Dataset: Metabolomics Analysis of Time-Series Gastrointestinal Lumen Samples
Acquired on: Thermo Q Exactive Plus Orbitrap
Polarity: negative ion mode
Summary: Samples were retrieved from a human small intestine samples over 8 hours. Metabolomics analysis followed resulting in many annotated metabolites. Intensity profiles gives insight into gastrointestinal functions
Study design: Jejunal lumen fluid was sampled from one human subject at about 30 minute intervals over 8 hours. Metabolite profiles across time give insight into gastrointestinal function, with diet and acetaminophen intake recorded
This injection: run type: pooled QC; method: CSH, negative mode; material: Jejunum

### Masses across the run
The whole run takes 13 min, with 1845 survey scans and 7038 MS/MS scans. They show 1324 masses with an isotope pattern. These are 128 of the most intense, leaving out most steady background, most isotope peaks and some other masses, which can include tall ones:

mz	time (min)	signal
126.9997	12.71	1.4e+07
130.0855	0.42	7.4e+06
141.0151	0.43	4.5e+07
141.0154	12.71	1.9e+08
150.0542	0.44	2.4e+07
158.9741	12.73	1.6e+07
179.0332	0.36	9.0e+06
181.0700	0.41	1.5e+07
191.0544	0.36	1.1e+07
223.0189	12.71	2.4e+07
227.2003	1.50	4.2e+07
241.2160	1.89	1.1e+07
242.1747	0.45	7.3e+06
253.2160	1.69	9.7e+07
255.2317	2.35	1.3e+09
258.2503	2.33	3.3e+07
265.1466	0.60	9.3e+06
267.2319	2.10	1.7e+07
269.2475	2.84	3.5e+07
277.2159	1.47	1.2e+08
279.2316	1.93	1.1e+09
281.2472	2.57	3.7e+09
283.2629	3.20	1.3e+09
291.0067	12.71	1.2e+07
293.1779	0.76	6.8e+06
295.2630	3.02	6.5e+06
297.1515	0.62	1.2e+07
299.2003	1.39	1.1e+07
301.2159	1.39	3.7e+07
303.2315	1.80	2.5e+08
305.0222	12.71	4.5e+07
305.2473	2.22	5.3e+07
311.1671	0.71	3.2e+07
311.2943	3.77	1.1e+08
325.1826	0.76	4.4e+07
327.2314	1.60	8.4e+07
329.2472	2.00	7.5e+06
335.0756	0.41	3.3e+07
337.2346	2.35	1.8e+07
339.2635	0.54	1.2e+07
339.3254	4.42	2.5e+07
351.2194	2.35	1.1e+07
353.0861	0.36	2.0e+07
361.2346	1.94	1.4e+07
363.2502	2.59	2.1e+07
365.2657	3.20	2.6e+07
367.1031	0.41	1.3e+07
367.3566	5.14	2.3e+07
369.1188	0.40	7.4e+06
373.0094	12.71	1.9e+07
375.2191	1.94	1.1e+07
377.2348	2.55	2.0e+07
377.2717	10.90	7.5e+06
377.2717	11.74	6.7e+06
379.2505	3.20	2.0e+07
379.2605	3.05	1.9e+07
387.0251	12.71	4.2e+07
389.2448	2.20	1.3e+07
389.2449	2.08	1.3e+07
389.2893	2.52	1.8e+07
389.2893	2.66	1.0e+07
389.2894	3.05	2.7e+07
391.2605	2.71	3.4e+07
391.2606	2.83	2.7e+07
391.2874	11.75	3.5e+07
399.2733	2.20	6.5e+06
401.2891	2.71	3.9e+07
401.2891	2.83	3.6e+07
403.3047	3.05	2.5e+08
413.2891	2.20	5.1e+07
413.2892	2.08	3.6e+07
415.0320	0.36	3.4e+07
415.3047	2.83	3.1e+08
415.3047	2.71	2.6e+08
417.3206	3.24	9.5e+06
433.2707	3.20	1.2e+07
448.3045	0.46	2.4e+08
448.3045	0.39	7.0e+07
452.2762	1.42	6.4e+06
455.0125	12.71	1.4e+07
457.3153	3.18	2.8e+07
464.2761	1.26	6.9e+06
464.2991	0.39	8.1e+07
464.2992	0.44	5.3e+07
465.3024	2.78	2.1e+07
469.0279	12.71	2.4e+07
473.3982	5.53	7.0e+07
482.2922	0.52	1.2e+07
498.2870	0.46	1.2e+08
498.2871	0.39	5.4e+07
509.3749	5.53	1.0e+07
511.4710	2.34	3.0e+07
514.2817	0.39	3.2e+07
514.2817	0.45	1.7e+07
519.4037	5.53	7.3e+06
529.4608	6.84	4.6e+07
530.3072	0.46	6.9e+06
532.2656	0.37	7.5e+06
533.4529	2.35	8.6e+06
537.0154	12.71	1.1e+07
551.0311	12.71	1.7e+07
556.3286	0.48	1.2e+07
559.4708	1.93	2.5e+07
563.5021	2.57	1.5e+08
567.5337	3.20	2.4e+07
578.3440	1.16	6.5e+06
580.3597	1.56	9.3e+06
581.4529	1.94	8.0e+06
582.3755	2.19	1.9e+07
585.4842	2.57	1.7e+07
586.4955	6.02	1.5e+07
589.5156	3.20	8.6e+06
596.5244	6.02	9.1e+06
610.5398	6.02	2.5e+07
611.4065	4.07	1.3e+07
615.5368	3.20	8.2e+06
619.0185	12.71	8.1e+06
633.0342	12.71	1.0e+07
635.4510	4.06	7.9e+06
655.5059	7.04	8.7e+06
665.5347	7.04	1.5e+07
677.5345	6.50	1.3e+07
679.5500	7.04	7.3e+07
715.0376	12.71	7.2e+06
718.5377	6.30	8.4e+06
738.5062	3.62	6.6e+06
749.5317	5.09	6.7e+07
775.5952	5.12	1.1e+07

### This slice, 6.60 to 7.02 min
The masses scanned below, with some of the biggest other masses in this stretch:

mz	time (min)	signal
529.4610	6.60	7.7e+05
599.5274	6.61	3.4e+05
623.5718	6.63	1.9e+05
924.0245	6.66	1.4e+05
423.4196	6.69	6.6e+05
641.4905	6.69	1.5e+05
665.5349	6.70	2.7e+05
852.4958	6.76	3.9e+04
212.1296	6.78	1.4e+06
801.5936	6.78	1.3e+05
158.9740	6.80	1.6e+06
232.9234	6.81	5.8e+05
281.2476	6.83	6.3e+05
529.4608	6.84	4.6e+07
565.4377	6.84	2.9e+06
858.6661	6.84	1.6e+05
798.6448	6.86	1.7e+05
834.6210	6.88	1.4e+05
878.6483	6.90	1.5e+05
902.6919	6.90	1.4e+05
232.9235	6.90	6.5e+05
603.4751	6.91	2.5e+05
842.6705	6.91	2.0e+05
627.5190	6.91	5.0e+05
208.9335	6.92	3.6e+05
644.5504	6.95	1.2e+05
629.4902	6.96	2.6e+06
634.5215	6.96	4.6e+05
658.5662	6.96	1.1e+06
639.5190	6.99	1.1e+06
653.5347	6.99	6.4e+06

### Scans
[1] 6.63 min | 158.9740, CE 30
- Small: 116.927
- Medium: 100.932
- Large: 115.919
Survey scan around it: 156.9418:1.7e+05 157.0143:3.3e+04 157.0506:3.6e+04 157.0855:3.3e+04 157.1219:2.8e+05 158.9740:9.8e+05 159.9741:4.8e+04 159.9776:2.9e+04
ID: Reads as inorganic or metal-containing ion.

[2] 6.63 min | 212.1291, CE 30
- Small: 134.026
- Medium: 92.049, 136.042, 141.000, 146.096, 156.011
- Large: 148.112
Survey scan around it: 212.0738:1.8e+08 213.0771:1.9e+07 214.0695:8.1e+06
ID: No annotation. The spectrum may be mixed.

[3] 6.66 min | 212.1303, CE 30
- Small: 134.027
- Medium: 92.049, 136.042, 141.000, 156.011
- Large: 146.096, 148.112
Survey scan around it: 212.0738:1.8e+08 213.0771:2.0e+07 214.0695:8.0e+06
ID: Not annotated. The spectrum may be mixed.

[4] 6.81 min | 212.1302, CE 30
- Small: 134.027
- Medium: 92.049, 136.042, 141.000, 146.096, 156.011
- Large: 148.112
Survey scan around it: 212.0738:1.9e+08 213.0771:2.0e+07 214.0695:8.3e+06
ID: Unassigned.

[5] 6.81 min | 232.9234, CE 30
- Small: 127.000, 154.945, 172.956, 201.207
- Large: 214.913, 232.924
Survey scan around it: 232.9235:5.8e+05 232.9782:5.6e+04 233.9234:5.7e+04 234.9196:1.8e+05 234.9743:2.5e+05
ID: Reads as inorganic or metal-containing ion.

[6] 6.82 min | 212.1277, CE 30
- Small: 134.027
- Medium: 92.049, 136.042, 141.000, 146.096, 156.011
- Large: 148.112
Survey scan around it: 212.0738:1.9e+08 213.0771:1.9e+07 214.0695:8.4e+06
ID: Neutral losses: CH2O2 + H2O to 148.112. The spectrum may be mixed.

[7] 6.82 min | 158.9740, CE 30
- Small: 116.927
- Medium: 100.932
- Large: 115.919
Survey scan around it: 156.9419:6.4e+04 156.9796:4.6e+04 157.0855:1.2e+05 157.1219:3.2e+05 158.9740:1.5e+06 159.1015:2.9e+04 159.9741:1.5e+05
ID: Reads as inorganic or metal-containing ion.

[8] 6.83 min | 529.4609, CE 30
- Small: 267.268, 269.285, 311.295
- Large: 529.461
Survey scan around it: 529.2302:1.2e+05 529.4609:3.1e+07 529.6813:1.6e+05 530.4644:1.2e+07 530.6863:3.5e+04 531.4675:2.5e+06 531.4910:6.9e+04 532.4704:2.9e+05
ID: Best ion formula, uncertain: C35H61O3-.
Assigned peaks: 267.268 C18H35O- | 311.295 C20H39O2- | 529.461 precursor

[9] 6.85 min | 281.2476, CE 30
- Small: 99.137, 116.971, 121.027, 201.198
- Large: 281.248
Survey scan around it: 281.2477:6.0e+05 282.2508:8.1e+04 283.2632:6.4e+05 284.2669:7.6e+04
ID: Composition C18H33O2-; not identified further. A better scan would help confirm this.

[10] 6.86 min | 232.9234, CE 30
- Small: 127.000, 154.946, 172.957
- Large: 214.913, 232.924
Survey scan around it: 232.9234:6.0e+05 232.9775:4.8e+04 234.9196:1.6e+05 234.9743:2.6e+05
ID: Reads as inorganic or metal-containing ion.

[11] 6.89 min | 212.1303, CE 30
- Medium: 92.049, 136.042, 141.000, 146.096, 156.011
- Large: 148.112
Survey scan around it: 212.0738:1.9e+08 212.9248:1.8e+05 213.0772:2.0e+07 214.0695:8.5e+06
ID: Unknown. The spectrum may be mixed.

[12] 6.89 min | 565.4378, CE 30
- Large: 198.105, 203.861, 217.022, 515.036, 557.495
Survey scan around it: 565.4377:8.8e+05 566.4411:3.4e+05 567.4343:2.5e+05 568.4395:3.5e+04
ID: Best ion formula, uncertain: C35H62ClO3-. This ion alone may not settle the call. Some main peaks are unassigned, so the spectrum may be mixed.

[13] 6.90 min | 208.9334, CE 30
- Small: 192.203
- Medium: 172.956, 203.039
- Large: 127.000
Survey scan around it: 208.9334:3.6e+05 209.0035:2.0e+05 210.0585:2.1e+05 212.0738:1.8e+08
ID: Best ion formula, uncertain: C7H4Cl3O-. A better scan would help confirm this. Some main peaks are unassigned, so the spectrum may be mixed.

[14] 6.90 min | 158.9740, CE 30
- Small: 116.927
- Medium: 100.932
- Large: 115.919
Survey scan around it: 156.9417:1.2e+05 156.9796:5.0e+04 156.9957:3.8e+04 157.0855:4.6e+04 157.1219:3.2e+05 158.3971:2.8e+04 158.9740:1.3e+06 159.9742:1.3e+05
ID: Reads as inorganic or metal-containing ion.

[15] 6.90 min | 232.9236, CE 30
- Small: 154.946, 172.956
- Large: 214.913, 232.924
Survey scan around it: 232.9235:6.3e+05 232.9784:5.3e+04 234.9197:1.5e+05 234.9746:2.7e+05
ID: Reads as inorganic or metal-containing ion.

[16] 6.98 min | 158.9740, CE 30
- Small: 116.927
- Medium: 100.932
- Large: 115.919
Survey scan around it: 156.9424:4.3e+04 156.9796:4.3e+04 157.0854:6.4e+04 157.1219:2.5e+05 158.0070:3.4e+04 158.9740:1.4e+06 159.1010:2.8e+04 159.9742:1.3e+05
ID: Reads as inorganic or metal-containing ion.

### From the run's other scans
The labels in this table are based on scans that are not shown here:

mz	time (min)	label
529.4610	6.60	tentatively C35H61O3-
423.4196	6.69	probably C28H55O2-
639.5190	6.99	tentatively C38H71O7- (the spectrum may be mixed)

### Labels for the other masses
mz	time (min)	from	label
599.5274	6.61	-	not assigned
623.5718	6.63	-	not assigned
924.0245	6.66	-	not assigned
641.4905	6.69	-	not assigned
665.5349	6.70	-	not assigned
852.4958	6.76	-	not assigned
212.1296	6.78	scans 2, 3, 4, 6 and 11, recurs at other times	not assigned (perhaps background, or a peak's tail)
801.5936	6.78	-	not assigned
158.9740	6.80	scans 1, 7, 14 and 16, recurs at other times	probably an inorganic or metal-containing ion (perhaps background, or a peak's tail)
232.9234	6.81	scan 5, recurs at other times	probably an inorganic or metal-containing ion (perhaps background, or a peak's tail)
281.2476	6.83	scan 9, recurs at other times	probably C18H33O2- (perhaps background, or a peak's tail)
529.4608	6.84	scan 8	tentatively C35H61O3-
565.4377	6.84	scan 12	tentatively C35H62ClO3- (the spectrum may be mixed)
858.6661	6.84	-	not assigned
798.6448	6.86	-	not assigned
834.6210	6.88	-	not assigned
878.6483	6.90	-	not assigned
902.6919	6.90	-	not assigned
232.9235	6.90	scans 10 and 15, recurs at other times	probably an inorganic or metal-containing ion (perhaps background, or a peak's tail)
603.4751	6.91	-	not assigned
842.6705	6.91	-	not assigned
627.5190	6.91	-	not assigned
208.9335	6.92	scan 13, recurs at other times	tentatively C7H4Cl3O- (the spectrum may be mixed) (perhaps background, or a peak's tail)
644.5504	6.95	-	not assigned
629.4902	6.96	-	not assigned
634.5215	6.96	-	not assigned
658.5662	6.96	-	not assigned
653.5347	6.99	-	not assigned